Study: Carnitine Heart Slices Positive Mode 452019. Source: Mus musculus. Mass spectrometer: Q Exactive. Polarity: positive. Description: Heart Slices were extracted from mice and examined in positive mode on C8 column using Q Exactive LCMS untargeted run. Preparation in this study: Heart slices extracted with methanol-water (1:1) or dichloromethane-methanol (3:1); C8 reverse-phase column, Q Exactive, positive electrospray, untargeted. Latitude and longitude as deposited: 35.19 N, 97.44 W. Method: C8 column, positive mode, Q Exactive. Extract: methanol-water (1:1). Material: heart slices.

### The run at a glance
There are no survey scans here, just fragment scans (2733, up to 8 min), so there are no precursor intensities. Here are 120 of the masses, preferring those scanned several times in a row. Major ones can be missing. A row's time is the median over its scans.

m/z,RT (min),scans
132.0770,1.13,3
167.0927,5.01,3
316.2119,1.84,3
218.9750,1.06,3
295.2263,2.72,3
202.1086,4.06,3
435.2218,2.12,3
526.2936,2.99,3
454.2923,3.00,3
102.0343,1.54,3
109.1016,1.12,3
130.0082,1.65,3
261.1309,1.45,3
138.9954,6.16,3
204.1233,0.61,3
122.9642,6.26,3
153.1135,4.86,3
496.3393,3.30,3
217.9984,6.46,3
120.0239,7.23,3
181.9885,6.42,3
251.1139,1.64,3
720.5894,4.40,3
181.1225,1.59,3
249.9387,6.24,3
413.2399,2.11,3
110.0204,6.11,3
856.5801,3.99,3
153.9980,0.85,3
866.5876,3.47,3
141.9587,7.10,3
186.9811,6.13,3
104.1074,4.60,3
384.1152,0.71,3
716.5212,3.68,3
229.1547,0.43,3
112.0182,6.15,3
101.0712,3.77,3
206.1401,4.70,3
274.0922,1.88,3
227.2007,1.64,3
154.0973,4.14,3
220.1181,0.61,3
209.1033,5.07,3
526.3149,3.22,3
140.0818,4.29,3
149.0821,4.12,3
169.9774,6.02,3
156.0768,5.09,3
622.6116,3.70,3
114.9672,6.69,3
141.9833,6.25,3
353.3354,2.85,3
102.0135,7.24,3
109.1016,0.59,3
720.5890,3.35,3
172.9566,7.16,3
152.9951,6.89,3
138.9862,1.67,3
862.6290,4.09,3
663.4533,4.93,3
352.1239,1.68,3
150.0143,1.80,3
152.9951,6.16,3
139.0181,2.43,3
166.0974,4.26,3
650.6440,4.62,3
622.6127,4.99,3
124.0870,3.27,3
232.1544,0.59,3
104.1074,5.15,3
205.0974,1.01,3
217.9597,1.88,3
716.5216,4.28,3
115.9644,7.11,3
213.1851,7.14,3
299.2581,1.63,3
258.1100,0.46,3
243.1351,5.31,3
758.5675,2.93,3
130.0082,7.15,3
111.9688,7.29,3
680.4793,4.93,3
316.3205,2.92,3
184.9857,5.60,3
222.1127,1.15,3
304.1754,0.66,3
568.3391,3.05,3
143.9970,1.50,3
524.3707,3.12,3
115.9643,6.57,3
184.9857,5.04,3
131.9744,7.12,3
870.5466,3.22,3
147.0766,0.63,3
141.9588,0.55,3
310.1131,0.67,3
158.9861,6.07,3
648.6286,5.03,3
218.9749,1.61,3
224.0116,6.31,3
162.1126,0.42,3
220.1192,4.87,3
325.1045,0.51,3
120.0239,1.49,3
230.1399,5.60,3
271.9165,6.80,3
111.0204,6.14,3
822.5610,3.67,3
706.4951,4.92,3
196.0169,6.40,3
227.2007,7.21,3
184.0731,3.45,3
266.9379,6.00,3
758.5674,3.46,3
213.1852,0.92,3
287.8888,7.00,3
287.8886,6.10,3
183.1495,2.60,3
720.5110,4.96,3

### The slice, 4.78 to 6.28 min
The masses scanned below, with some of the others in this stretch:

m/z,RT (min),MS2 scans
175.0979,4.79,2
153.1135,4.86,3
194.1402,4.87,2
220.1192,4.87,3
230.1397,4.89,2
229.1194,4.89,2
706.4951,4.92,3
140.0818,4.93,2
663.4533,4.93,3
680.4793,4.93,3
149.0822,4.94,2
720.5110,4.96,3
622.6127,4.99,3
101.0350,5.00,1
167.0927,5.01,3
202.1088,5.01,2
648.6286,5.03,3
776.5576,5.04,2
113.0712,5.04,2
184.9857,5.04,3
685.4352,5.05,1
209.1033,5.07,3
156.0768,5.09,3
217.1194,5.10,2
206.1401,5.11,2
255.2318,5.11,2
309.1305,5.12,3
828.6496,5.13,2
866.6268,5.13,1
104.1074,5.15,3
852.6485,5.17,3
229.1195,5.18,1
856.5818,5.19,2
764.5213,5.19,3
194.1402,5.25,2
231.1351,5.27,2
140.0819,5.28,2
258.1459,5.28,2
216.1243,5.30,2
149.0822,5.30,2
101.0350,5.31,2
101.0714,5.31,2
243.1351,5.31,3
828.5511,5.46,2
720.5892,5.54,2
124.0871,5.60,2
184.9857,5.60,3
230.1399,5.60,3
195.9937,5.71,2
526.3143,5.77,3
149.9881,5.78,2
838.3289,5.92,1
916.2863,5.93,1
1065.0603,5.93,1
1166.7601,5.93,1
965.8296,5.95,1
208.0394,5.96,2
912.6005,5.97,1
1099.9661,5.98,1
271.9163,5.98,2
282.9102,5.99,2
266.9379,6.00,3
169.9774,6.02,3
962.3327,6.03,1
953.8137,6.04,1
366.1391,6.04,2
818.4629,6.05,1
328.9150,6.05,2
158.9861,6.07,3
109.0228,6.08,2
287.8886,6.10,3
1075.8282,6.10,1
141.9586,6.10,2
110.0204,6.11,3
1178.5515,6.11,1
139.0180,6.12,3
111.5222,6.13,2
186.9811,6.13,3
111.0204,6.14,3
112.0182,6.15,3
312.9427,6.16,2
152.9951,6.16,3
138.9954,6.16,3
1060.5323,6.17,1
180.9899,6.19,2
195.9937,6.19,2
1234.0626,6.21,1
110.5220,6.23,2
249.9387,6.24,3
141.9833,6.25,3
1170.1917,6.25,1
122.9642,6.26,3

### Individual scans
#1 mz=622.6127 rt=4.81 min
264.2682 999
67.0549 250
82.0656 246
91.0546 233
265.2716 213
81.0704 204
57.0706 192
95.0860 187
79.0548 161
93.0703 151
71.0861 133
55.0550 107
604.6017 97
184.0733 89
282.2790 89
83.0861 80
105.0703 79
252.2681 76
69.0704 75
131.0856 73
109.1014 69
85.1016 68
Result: Lipid: Cer 18:1;O2/22:0 (C40H79NO3, [M+H]+).
Annotated peaks:
- m/z 55.0550 C4H7+
- m/z 57.0706 C4H9+
- m/z 67.0549 C5H7+
- m/z 69.0704 C5H9+
- m/z 71.0861 C5H11+
- m/z 79.0548 C6H7+
- m/z 81.0704 C6H9+
- m/z 82.0656 C5H8N+
- m/z 83.0861 C6H11+
- m/z 85.1016 C6H13+
- m/z 91.0546 C7H7+
- m/z 93.0703 C7H9+
- m/z 95.0860 C7H11+
- m/z 105.0703 C8H9+
- m/z 109.1014 C8H13+
- m/z 131.0856 C10H11+
- m/z 264.2682 C18H34N+
- m/z 282.2790 C18H36NO+
- m/z 604.6017 C40H78NO2+ (loss of H2O)

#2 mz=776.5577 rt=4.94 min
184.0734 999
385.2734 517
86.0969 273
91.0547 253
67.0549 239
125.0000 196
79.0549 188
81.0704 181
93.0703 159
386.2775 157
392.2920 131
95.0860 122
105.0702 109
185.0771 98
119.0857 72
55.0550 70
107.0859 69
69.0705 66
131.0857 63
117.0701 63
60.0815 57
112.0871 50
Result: Tentative composition C45H79NO7P+.
Annotated peaks:
- m/z 55.0550 C4H7+
- m/z 60.0815 C3H10N+
- m/z 67.0549 C5H7+
- m/z 69.0705 C5H9+
- m/z 79.0549 C6H7+
- m/z 81.0704 C6H9+
- m/z 86.0969 C5H12N+
- m/z 91.0547 C7H7+
- m/z 93.0703 C7H9+
- m/z 95.0860 C7H11+
- m/z 105.0702 C8H9+
- m/z 107.0859 C8H11+
- m/z 117.0701 C9H9+
- m/z 119.0857 C9H11+
- m/z 125.0000 C2H6O4P+
- m/z 131.0857 C10H11+
- m/z 184.0734 C5H15NO4P+
- m/z 392.2920 C20H43NO4P+

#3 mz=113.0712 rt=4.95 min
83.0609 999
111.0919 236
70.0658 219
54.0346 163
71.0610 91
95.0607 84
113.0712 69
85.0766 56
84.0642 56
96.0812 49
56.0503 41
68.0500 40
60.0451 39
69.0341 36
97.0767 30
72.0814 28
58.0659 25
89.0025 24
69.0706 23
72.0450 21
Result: C5H9N2O+; most likely C5H8N2O as [M+H]+. No structure assigned.
Candidates for C5H8N2O [M+H]+, with the chance of each:
- 2H-pyrimidin-1-ylmethanol, OCN1C=CC=NC1: 0.05
- 3-(2-oxoethylamino)propanenitrile, N#CCCNCC=O: 0.05
- other: 0.90
Annotated peaks:
- m/z 54.0346 C3H4N+ (loss of C2H5NO)
- m/z 56.0503 C3H6N+ (loss of C2H3NO)
- m/z 70.0658 C4H8N+ (loss of HNCO)
- m/z 71.0610 C3H7N2+ (loss of C2H2O)
- m/z 83.0609 C4H7N2+ (loss of CH2O)
- m/z 85.0766 C4H9N2+ (loss of CO)
- m/z 95.0607 C5H7N2+ (loss of H2O)
- m/z 113.0712 precursor

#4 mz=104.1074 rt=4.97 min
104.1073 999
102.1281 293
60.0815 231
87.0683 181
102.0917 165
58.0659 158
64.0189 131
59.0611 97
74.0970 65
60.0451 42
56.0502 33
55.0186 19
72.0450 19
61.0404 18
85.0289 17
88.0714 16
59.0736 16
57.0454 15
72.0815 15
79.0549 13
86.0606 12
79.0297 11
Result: Tentative composition C5H14NO+.

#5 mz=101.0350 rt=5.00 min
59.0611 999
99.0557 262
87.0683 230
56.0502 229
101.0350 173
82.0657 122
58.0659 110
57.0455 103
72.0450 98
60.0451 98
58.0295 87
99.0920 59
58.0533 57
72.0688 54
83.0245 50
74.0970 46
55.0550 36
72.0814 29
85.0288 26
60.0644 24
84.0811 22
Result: C3H5N2O2+; most likely C3H4N2O2 as [M+H]+. No structure assigned. Much of the strong signal is not assigned to this ion.

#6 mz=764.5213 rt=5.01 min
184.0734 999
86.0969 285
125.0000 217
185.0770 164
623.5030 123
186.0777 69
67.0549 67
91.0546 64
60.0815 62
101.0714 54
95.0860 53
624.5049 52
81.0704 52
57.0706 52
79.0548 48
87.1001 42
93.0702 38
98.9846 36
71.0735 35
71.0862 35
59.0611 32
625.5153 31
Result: Tentative composition C43H75NO8P+. Likely class: Glycerophospholipids.
Annotated peaks:
- m/z 57.0706 C4H9+
- m/z 60.0815 C3H10N+
- m/z 67.0549 C5H7+
- m/z 79.0548 C6H7+
- m/z 81.0704 C6H9+
- m/z 86.0969 C5H12N+
- m/z 91.0546 C7H7+
- m/z 95.0860 C7H11+
- m/z 125.0000 C2H6O4P+
- m/z 184.0734 C5H15NO4P+

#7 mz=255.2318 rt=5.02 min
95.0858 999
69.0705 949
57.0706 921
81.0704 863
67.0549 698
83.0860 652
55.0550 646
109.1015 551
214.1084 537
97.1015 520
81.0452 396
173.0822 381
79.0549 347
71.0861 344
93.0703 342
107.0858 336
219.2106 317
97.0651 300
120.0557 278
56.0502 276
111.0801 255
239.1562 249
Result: C16H31O2+; most likely C16H30O2 as [M+H]+. No structure assigned.
Annotated peaks:
- m/z 55.0550 C4H7+
- m/z 57.0706 C4H9+ (loss of C12H22O2)
- m/z 67.0549 C5H7+ (loss of C11H24O2)
- m/z 69.0705 C5H9+ (loss of C11H22O2)
- m/z 71.0861 C5H11+ (loss of C11H20O2)
- m/z 79.0549 C6H7+
- m/z 81.0704 C6H9+ (loss of C10H22O2)
- m/z 83.0860 C6H11+ (loss of C10H20O2)
- m/z 93.0703 C7H9+
- m/z 95.0858 C7H11+ (loss of C9H20O2)
- m/z 97.0651 C6H9O+ (loss of C10H22O)
- m/z 97.1015 C7H13+ (loss of C9H18O2)
- m/z 107.0858 C8H11+
- m/z 109.1015 C8H13+ (loss of C8H18O2)
- m/z 111.0801 C7H11O+ (loss of C9H20O)
- m/z 219.2106 C16H27+ (loss of 2 H2O)

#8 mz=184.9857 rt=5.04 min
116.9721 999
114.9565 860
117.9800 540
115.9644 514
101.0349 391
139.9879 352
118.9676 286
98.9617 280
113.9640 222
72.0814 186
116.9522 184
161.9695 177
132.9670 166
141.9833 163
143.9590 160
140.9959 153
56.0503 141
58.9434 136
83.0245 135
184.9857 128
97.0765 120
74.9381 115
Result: Reads as inorganic or metal-containing ion.

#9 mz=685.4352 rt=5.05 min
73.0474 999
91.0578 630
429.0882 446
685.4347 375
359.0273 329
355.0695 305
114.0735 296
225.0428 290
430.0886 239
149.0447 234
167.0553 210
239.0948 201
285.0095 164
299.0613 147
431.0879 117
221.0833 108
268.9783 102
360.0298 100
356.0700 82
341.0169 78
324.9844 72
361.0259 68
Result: Reads as siloxane background ion.

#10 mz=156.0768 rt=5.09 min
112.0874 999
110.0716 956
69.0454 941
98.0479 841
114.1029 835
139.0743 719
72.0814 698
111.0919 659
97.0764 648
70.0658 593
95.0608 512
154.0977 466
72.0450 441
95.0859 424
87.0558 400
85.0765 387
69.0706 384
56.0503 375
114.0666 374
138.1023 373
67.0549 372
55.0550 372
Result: C6H10N3O2+; most likely C6H9N3O2 as [M+H]+. No structure assigned.
Annotated peaks:
- m/z 55.0550 C4H7+ (loss of C2H3N3O2)
- m/z 56.0503 C3H6N+ (loss of C3H4N2O2)
- m/z 67.0549 C5H7+ (loss of CH3N3O2)
- m/z 69.0454 C3H5N2+ (loss of C3H5NO2)
- m/z 69.0706 C5H9+ (loss of CHN3O2)
- m/z 70.0658 C4H8N+ (loss of C2H2N2O2)
- m/z 72.0450 C3H6NO+ (loss of C3H4N2O)
- m/z 72.0814 C4H10N+ (loss of C2N2O2)
- m/z 85.0765 C4H9N2+ (loss of C2HNO2)
- m/z 87.0558 C3H7N2O+ (loss of C3H3NO)
- m/z 95.0608 C5H7N2+ (loss of CH3NO2)
- m/z 97.0764 C5H9N2+ (loss of CHNO2)
- m/z 110.0716 C5H8N3+ (loss of CH2O2)
- m/z 112.0874 C5H10N3+ (loss of CO2)
- m/z 114.0666 C4H8N3O+ (loss of C2H2O)
- m/z 139.0743 C6H9N3O+•

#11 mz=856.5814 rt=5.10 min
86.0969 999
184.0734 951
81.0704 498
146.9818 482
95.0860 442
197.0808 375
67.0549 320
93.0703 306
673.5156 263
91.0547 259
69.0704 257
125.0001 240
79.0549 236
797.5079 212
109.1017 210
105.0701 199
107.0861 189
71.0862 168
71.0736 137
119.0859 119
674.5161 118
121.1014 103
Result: Tentative composition C48H84NNaO8P+. Likely class: Glycerophospholipids. A better scan would help confirm this.
Annotated peaks:
- m/z 67.0549 C5H7+
- m/z 69.0704 C5H9+
- m/z 71.0862 C5H11+
- m/z 79.0549 C6H7+
- m/z 81.0704 C6H9+
- m/z 86.0969 C5H12N+
- m/z 91.0547 C7H7+
- m/z 93.0703 C7H9+
- m/z 95.0860 C7H11+
- m/z 105.0701 C8H9+
- m/z 107.0861 C8H11+
- m/z 109.1017 C8H13+
- m/z 119.0859 C9H11+
- m/z 121.1014 C9H13+
- m/z 146.9818 C2H5NaO4P+
- m/z 197.0808 C10H13O4+
- m/z 797.5079 C45H75NaO8P+ (loss of C3H9N)

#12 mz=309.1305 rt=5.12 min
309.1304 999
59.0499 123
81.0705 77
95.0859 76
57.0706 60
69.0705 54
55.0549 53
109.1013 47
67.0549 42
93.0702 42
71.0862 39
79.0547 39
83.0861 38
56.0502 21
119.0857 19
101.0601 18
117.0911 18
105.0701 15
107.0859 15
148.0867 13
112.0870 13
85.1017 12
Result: Tentative composition C14H22NaO6+. Another ion of the same compound would help confirm this.
Annotated peaks:
- m/z 55.0549 C4H7+
- m/z 57.0706 C4H9+
- m/z 59.0499 C3H7O+
- m/z 67.0549 C5H7+
- m/z 69.0705 C5H9+
- m/z 71.0862 C5H11+
- m/z 79.0547 C6H7+
- m/z 81.0705 C6H9+
- m/z 83.0861 C6H11+
- m/z 85.1017 C6H13+
- m/z 93.0702 C7H9+
- m/z 95.0859 C7H11+
- m/z 101.0601 C5H9O2+
- m/z 105.0701 C8H9+
- m/z 107.0859 C8H11+
- m/z 109.1013 C8H13+
- m/z 117.0911 C6H13O2+ (loss of C8H9NaO4)
- m/z 119.0857 C9H11+ (loss of C5H11NaO6)
- m/z 309.1304 precursor

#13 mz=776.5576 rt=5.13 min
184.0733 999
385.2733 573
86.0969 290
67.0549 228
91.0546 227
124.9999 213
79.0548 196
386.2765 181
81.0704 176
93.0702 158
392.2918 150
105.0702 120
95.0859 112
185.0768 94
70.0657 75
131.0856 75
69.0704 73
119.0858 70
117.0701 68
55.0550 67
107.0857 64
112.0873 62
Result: Tentative composition C45H79NO7P+. Likely class: Glycerophospholipids.
Annotated peaks:
- m/z 55.0550 C4H7+
- m/z 67.0549 C5H7+
- m/z 69.0704 C5H9+
- m/z 70.0657 C4H8N+
- m/z 79.0548 C6H7+
- m/z 81.0704 C6H9+
- m/z 86.0969 C5H12N+
- m/z 91.0546 C7H7+
- m/z 93.0702 C7H9+
- m/z 95.0859 C7H11+
- m/z 105.0702 C8H9+
- m/z 107.0857 C8H11+
- m/z 117.0701 C9H9+
- m/z 119.0858 C9H11+
- m/z 124.9999 C2H6O4P+
- m/z 131.0856 C10H11+
- m/z 184.0733 C5H15NO4P+
- m/z 392.2918 C20H43NO4P+

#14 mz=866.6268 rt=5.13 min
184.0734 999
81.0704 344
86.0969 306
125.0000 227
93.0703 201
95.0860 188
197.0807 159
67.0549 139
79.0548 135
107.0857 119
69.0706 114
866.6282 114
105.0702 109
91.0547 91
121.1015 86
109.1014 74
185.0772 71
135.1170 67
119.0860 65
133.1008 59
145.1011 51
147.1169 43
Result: By mass alone: 145.1011 C11H13+, 135.1170 C10H15+, 133.1008 C10H13+, 121.1015 C9H13+, 119.0860 C9H11+, 109.1014 C8H13+, 107.0857 C8H11+, 105.0702 C8H9+, 95.0860 C7H11+, 93.0703 C7H9+, 91.0547 C7H7+, 86.0969 C5H12N+, 81.0704 C6H9+, 79.0548 C6H7+, 69.0706 C5H9+, 67.0549 C5H7+. No formula scored well. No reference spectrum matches.

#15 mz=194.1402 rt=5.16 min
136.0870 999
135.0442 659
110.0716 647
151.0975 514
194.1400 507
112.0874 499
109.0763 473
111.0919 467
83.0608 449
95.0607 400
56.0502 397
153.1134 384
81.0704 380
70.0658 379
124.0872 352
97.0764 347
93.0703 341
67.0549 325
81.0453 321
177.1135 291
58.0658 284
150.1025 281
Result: Tentative composition C9H16N5+.
Annotated peaks:
- m/z 56.0502 C3H6N+ (loss of C6H10N4)
- m/z 58.0658 C3H8N+ (loss of C6H8N4)
- m/z 67.0549 C5H7+ (loss of C4H9N5)
- m/z 70.0658 C4H8N+ (loss of C5H8N4)
- m/z 81.0453 C4H5N2+ (loss of C5H11N3)
- m/z 81.0704 C6H9+ (loss of C3H7N5)
- m/z 83.0608 C4H7N2+ (loss of C5H9N3)
- m/z 95.0607 C5H7N2+ (loss of C4H9N3)
- m/z 97.0764 C5H9N2+ (loss of C4H7N3)
- m/z 109.0763 C6H9N2+ (loss of C3H7N3)
- m/z 110.0716 C5H8N3+ (loss of C4H8N2)
- m/z 111.0919 C6H11N2+ (loss of C3H5N3)
- m/z 112.0874 C5H10N3+ (loss of C4H6N2)
- m/z 124.0872 C6H10N3+ (loss of C3H6N2)
- m/z 136.0870 C7H10N3+ (loss of C2H6N2)
- m/z 150.1025 C8H12N3+ (loss of CH4N2)
- m/z 151.0975 C7H11N4+ (loss of C2H5N)
- m/z 153.1134 C7H13N4+ (loss of C2H3N)
- m/z 194.1400 precursor

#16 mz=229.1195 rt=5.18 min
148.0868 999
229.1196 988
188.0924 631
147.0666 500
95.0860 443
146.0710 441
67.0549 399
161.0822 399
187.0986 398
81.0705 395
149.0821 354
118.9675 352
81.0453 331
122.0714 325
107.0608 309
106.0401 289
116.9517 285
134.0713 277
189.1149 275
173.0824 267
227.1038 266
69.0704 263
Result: Tentative composition C13H18NaO2+. Another ion of the same compound would help confirm this.

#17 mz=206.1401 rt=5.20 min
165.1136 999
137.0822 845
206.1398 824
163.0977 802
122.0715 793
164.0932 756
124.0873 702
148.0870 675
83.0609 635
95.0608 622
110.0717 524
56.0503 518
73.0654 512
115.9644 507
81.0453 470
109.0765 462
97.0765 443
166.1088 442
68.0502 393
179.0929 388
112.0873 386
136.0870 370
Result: Ion formula C10H16N5+; adduct and structure open. A better scan would help confirm this.
Annotated peaks:
- m/z 56.0503 C3H6N+ (loss of C7H10N4)
- m/z 68.0502 C4H6N+ (loss of C6H10N4)
- m/z 81.0453 C4H5N2+ (loss of C6H11N3)
- m/z 83.0609 C4H7N2+ (loss of C6H9N3)
- m/z 95.0608 C5H7N2+ (loss of C5H9N3)
- m/z 97.0765 C5H9N2+ (loss of C5H7N3)
- m/z 109.0765 C6H9N2+ (loss of C4H7N3)
- m/z 110.0717 C5H8N3+ (loss of C5H8N2)
- m/z 112.0873 C5H10N3+ (loss of C5H6N2)
- m/z 122.0715 C6H8N3+ (loss of C4H8N2)
- m/z 124.0873 C6H10N3+ (loss of C4H6N2)
- m/z 136.0870 C7H10N3+ (loss of C3H6N2)
- m/z 137.0822 C6H9N4+ (loss of C4H7N)
- m/z 148.0870 C8H10N3+ (loss of C2H6N2)
- m/z 163.0977 C8H11N4+ (loss of C2H5N)
- m/z 164.0932 C7H10N5+ (loss of C3H6)
- m/z 165.1136 C8H13N4+ (loss of C2H3N)
- m/z 166.1088 C7H12N5+ (loss of C3H4)
- m/z 206.1398 precursor

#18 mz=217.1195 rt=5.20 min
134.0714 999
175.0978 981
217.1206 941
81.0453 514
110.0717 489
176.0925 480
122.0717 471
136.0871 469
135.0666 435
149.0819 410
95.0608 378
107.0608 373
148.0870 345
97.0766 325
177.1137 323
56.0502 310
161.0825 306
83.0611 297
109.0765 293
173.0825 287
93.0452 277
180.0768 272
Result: Tentative composition C10H13N6+.
Annotated peaks:
- m/z 56.0502 C3H6N+ (loss of C7H7N5)
- m/z 81.0453 C4H5N2+ (loss of C6H8N4)
- m/z 83.0611 C4H7N2+ (loss of C6H6N4)
- m/z 93.0452 C5H5N2+ (loss of C5H8N4)
- m/z 95.0608 C5H7N2+ (loss of C5H6N4)
- m/z 97.0766 C5H9N2+ (loss of C5H4N4)
- m/z 107.0608 C6H7N2+ (loss of C4H6N4)
- m/z 109.0765 C6H9N2+ (loss of C4H4N4)
- m/z 110.0717 C5H8N3+ (loss of C5H5N3)
- m/z 122.0717 C6H8N3+ (loss of C4H5N3)
- m/z 134.0714 C7H8N3+ (loss of C3H5N3)
- m/z 135.0666 C6H7N4+ (loss of C4H6N2)
- m/z 136.0871 C7H10N3+ (loss of C3H3N3)
- m/z 148.0870 C8H10N3+ (loss of C2H3N3)
- m/z 149.0819 C7H9N4+ (loss of C3H4N2)
- m/z 161.0825 C8H9N4+ (loss of C2H4N2)
- m/z 173.0825 C9H9N4+ (loss of CH4N2)
- m/z 175.0978 C9H11N4+ (loss of CH2N2)
- m/z 217.1206 precursor

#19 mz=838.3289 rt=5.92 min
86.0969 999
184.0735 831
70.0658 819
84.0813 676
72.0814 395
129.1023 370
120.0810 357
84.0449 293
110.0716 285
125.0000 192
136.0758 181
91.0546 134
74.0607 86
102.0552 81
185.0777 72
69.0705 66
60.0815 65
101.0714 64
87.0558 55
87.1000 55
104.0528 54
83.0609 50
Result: By mass alone: 120.0810 C8H10N+, 110.0716 C5H8N3+, 102.0552 C4H8NO2+, 101.0714 C4H9N2O+, 91.0546 C7H7+, 87.0558 C3H7N2O+, 86.0969 C5H12N+, 84.0813 C5H10N+, 84.0449 C4H6NO+, 74.0607 C3H8NO+, 72.0814 C4H10N+, 70.0658 C4H8N+, 69.0705 C5H9+, 60.0815 C3H10N+. No formula scored well. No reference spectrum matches.

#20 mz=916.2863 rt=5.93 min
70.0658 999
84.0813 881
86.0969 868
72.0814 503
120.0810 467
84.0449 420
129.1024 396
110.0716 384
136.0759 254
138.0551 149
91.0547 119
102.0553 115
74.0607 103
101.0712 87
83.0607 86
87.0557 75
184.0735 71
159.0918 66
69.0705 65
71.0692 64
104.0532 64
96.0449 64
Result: By mass alone: 159.0918 C10H11N2+, 120.0810 C8H10N+, 110.0716 C5H8N3+, 102.0553 C4H8NO2+, 101.0712 C4H9N2O+, 96.0449 C5H6NO+, 91.0547 C7H7+, 87.0557 C3H7N2O+, 86.0969 C5H12N+, 84.0813 C5H10N+, 84.0449 C4H6NO+, 83.0607 C4H7N2+, 74.0607 C3H8NO+, 72.0814 C4H10N+, 70.0658 C4H8N+, 69.0705 C5H9+. No formula scored well. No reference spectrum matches.

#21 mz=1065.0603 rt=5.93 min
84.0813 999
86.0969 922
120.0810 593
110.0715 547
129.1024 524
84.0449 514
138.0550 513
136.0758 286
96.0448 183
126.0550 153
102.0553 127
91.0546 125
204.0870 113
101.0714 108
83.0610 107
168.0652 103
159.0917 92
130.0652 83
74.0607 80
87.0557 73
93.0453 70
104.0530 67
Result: By mass alone: 159.0917 C10H11N2+, 130.0652 C9H8N+, 120.0810 C8H10N+, 110.0715 C5H8N3+, 102.0553 C4H8NO2+, 101.0714 C4H9N2O+, 96.0448 C5H6NO+, 93.0453 C5H5N2+, 91.0546 C7H7+, 87.0557 C3H7N2O+, 86.0969 C5H12N+, 84.0813 C5H10N+, 84.0449 C4H6NO+, 83.0610 C4H7N2+, 74.0607 C3H8NO+. No formula scored well. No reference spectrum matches.

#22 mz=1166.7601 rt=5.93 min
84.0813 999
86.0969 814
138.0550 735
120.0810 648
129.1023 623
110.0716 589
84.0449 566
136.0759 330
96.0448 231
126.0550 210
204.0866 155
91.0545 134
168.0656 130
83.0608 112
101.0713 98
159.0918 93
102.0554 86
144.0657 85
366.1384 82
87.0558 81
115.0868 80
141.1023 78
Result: By mass alone: 159.0918 C10H11N2+, 144.0657 C6H10NO3+, 120.0810 C8H10N+, 115.0868 C5H11N2O+, 110.0716 C5H8N3+, 102.0554 C4H8NO2+, 101.0713 C4H9N2O+, 96.0448 C5H6NO+, 91.0545 C7H7+, 87.0558 C3H7N2O+, 86.0969 C5H12N+, 84.0813 C5H10N+, 84.0449 C4H6NO+, 83.0608 C4H7N2+. No formula scored well. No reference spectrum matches.

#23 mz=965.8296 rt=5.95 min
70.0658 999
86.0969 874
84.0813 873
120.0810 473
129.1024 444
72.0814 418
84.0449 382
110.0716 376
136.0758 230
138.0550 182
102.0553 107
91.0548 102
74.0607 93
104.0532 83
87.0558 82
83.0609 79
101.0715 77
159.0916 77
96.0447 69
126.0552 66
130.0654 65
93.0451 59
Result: By mass alone: 159.0916 C10H11N2+, 130.0654 C9H8N+, 120.0810 C8H10N+, 110.0716 C5H8N3+, 102.0553 C4H8NO2+, 101.0715 C4H9N2O+, 96.0447 C5H6NO+, 93.0451 C5H5N2+, 91.0548 C7H7+, 87.0558 C3H7N2O+, 86.0969 C5H12N+, 84.0813 C5H10N+, 84.0449 C4H6NO+, 83.0609 C4H7N2+, 74.0607 C3H8NO+, 72.0814 C4H10N+, 70.0658 C4H8N+. No formula scored well. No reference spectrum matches.

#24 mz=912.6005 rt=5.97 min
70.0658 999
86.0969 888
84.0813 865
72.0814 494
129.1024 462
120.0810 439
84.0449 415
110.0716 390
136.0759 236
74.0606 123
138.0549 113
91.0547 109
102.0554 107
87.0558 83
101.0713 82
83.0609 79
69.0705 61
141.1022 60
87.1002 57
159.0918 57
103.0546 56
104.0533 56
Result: By mass alone: 159.0918 C10H11N2+, 120.0810 C8H10N+, 110.0716 C5H8N3+, 103.0546 C8H7+, 102.0554 C4H8NO2+, 101.0713 C4H9N2O+, 91.0547 C7H7+, 87.0558 C3H7N2O+, 86.0969 C5H12N+, 84.0813 C5H10N+, 84.0449 C4H6NO+, 83.0609 C4H7N2+, 74.0606 C3H8NO+, 72.0814 C4H10N+, 70.0658 C4H8N+, 69.0705 C5H9+. No formula scored well. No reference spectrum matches.

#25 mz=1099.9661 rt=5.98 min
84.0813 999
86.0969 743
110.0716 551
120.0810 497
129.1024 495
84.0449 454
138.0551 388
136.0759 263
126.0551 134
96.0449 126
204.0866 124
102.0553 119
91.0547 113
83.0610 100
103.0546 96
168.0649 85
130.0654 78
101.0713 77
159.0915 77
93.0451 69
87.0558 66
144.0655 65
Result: By mass alone: 159.0915 C10H11N2+, 144.0655 C6H10NO3+, 130.0654 C9H8N+, 120.0810 C8H10N+, 110.0716 C5H8N3+, 103.0546 C8H7+, 102.0553 C4H8NO2+, 101.0713 C4H9N2O+, 96.0449 C5H6NO+, 93.0451 C5H5N2+, 91.0547 C7H7+, 87.0558 C3H7N2O+, 86.0969 C5H12N+, 84.0813 C5H10N+, 84.0449 C4H6NO+, 83.0610 C4H7N2+. No formula scored well. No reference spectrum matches.

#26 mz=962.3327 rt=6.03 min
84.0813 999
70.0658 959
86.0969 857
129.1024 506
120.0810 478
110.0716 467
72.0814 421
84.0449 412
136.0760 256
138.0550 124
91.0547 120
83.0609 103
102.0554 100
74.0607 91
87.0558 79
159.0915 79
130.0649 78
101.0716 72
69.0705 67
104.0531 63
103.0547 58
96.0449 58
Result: By mass alone: 159.0915 C10H11N2+, 130.0649 C9H8N+, 120.0810 C8H10N+, 110.0716 C5H8N3+, 103.0547 C8H7+, 102.0554 C4H8NO2+, 101.0716 C4H9N2O+, 96.0449 C5H6NO+, 91.0547 C7H7+, 87.0558 C3H7N2O+, 86.0969 C5H12N+, 84.0813 C5H10N+, 84.0449 C4H6NO+, 83.0609 C4H7N2+, 74.0607 C3H8NO+, 72.0814 C4H10N+, 70.0658 C4H8N+, 69.0705 C5H9+. No formula scored well. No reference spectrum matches.

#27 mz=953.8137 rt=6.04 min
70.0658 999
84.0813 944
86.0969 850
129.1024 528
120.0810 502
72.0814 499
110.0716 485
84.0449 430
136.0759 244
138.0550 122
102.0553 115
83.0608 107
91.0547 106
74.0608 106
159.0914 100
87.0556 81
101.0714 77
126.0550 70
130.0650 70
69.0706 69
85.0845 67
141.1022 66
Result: By mass alone: 159.0914 C10H11N2+, 130.0650 C9H8N+, 120.0810 C8H10N+, 110.0716 C5H8N3+, 102.0553 C4H8NO2+, 101.0714 C4H9N2O+, 91.0547 C7H7+, 87.0556 C3H7N2O+, 86.0969 C5H12N+, 84.0813 C5H10N+, 84.0449 C4H6NO+, 83.0608 C4H7N2+, 74.0608 C3H8NO+, 72.0814 C4H10N+, 70.0658 C4H8N+, 69.0706 C5H9+. No formula scored well. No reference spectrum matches.

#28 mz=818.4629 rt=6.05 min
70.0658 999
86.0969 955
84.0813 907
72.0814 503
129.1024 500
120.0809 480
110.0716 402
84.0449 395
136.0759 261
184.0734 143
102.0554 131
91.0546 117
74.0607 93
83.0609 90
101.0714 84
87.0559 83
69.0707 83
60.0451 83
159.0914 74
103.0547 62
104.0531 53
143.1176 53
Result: By mass alone: 159.0914 C10H11N2+, 120.0809 C8H10N+, 110.0716 C5H8N3+, 103.0547 C8H7+, 102.0554 C4H8NO2+, 101.0714 C4H9N2O+, 91.0546 C7H7+, 87.0559 C3H7N2O+, 86.0969 C5H12N+, 84.0813 C5H10N+, 84.0449 C4H6NO+, 83.0609 C4H7N2+, 74.0607 C3H8NO+, 72.0814 C4H10N+, 70.0658 C4H8N+, 69.0707 C5H9+, 60.0451 C2H6NO+. No formula scored well. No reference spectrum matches.

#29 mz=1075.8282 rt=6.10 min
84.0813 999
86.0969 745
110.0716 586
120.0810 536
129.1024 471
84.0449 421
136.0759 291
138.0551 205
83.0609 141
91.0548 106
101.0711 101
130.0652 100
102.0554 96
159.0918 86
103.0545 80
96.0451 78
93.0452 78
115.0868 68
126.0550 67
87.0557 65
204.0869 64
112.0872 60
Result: By mass alone: 159.0918 C10H11N2+, 130.0652 C9H8N+, 120.0810 C8H10N+, 115.0868 C5H11N2O+, 112.0872 C5H10N3+, 110.0716 C5H8N3+, 103.0545 C8H7+, 102.0554 C4H8NO2+, 101.0711 C4H9N2O+, 96.0451 C5H6NO+, 93.0452 C5H5N2+, 91.0548 C7H7+, 87.0557 C3H7N2O+, 86.0969 C5H12N+, 84.0813 C5H10N+, 84.0449 C4H6NO+, 83.0609 C4H7N2+. No formula scored well. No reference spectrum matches.

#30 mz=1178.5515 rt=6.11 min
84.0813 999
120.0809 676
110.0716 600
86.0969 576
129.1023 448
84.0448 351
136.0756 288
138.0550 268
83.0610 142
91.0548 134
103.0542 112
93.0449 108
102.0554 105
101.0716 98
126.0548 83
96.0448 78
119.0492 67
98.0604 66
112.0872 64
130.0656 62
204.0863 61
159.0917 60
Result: By mass alone: 159.0917 C10H11N2+, 130.0656 C9H8N+, 120.0809 C8H10N+, 112.0872 C5H10N3+, 110.0716 C5H8N3+, 103.0542 C8H7+, 102.0554 C4H8NO2+, 101.0716 C4H9N2O+, 98.0604 C5H8NO+, 96.0448 C5H6NO+, 93.0449 C5H5N2+, 91.0548 C7H7+, 86.0969 C5H12N+, 84.0813 C5H10N+, 84.0448 C4H6NO+, 83.0610 C4H7N2+. No formula scored well. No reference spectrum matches.

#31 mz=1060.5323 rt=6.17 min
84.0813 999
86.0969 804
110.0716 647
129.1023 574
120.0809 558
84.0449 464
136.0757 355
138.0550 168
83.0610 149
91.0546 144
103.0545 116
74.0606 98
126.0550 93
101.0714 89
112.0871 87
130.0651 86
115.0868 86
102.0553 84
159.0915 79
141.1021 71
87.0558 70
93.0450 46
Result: By mass alone: 159.0915 C10H11N2+, 130.0651 C9H8N+, 120.0809 C8H10N+, 115.0868 C5H11N2O+, 112.0871 C5H10N3+, 110.0716 C5H8N3+, 103.0545 C8H7+, 102.0553 C4H8NO2+, 101.0714 C4H9N2O+, 91.0546 C7H7+, 87.0558 C3H7N2O+, 86.0969 C5H12N+, 84.0813 C5H10N+, 84.0449 C4H6NO+, 83.0610 C4H7N2+, 74.0606 C3H8NO+. No formula scored well. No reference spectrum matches.

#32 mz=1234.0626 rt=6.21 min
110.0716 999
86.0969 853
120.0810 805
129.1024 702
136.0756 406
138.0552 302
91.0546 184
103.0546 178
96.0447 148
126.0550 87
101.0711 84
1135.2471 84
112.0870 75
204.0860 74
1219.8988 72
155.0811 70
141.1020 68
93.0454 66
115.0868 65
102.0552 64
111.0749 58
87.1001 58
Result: By mass alone: 120.0810 C8H10N+, 115.0868 C5H11N2O+, 112.0870 C5H10N3+, 110.0716 C5H8N3+, 103.0546 C8H7+, 102.0552 C4H8NO2+, 101.0711 C4H9N2O+, 96.0447 C5H6NO+, 93.0454 C5H5N2+, 91.0546 C7H7+, 86.0969 C5H12N+. No formula scored well. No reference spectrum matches.

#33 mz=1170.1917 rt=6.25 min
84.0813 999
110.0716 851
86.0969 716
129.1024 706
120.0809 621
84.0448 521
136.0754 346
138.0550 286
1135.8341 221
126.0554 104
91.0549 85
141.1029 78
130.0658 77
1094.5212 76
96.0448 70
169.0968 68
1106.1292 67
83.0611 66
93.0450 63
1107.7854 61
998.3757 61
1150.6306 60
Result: By mass alone: 141.1029 C7H13N2O+, 130.0658 C9H8N+, 126.0554 C6H8NO2+, 120.0809 C8H10N+, 110.0716 C5H8N3+, 96.0448 C5H6NO+, 93.0450 C5H5N2+, 91.0549 C7H7+, 86.0969 C5H12N+, 84.0813 C5H10N+, 84.0448 C4H6NO+, 83.0611 C4H7N2+. No formula scored well. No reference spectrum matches.

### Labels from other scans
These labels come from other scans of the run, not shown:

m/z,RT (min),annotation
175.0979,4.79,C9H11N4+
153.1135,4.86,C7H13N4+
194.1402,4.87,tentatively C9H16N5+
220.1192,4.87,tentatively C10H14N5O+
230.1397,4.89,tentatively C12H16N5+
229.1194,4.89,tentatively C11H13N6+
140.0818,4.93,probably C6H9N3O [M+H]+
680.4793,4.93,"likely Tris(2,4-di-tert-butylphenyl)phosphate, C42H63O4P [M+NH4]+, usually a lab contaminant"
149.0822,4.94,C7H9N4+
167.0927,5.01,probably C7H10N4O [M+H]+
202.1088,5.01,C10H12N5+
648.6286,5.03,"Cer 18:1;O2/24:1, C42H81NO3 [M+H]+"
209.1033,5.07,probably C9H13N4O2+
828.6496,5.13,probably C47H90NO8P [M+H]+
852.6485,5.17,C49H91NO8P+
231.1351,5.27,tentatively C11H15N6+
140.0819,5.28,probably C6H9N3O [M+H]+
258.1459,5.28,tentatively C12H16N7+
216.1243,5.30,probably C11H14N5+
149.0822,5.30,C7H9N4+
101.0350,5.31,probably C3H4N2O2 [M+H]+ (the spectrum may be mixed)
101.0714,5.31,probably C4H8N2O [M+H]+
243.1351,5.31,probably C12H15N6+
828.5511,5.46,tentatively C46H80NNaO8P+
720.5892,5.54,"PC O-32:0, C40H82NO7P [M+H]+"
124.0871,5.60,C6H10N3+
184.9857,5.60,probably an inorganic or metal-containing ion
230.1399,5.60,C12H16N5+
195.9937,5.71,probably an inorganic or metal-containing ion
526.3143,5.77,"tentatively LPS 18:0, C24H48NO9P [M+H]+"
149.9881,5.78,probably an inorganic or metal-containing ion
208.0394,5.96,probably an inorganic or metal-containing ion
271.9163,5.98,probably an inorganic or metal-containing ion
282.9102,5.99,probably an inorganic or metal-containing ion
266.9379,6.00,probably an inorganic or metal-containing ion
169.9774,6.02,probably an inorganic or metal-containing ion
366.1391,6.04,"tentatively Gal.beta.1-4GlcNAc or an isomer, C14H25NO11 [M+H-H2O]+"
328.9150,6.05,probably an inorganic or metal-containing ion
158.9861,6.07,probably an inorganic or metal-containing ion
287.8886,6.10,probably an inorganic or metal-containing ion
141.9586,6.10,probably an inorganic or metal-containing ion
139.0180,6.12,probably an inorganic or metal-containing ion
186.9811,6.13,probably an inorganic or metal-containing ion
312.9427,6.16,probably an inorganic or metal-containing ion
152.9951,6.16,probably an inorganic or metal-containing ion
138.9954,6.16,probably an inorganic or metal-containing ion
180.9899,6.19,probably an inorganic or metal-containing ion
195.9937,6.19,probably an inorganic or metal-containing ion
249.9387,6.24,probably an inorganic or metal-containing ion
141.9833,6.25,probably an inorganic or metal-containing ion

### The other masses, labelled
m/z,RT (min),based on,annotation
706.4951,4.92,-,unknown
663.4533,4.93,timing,"probably [M+H]+ of the molecule that gives 680.4793 (likely Tris(2,4-di-tert-butylphenyl)phosphate), usually a lab contaminant"
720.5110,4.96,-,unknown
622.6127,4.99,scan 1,"Cer 18:1;O2/22:0, C40H79NO3 [M+H]+"
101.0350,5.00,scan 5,probably C3H4N2O2 [M+H]+ (the spectrum may be mixed)
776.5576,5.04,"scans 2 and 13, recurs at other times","tentatively C45H79NO7P+ (perhaps background, or a peak's tail)"
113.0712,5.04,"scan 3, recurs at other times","probably C5H8N2O [M+H]+ (perhaps background, or a peak's tail)"
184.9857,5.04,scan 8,probably an inorganic or metal-containing ion
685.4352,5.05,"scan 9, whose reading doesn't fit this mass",unknown
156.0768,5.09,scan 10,probably C6H9N3O2 [M+H]+
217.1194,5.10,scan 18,tentatively C10H13N6+
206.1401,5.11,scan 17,probably C10H16N5+
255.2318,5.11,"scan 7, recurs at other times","probably C16H30O2 [M+H]+ (perhaps background, or a peak's tail)"
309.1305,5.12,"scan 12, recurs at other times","tentatively C14H22NaO6+ (perhaps background, or a peak's tail)"
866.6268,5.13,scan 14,unknown
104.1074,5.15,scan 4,tentatively C5H14NO+
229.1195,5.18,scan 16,tentatively C13H18NaO2+
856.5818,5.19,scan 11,tentatively C48H84NNaO8P+
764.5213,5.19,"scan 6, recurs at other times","tentatively C43H75NO8P+ (perhaps background, or a peak's tail)"
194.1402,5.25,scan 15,tentatively C9H16N5+
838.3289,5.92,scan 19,unknown
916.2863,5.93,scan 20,unknown
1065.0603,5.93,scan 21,unknown
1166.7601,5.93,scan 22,unknown
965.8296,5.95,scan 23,unknown
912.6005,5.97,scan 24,unknown
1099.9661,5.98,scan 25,unknown
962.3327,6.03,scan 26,unknown
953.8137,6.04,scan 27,unknown
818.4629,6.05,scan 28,unknown
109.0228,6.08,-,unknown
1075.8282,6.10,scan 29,unknown
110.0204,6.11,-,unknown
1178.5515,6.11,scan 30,unknown
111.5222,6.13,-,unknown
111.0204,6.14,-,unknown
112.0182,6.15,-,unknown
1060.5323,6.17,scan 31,unknown
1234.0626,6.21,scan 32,unknown
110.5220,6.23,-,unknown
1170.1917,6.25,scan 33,unknown
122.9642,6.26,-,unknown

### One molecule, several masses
- At 4.93 min, 2 masses probably come from one molecule, likely Tris(2,4-di-tert-butylphenyl)phosphate (C42H63O4P), usually a lab contaminant: 680.4793 [M+NH4]+ and 663.4533 [M+H]+.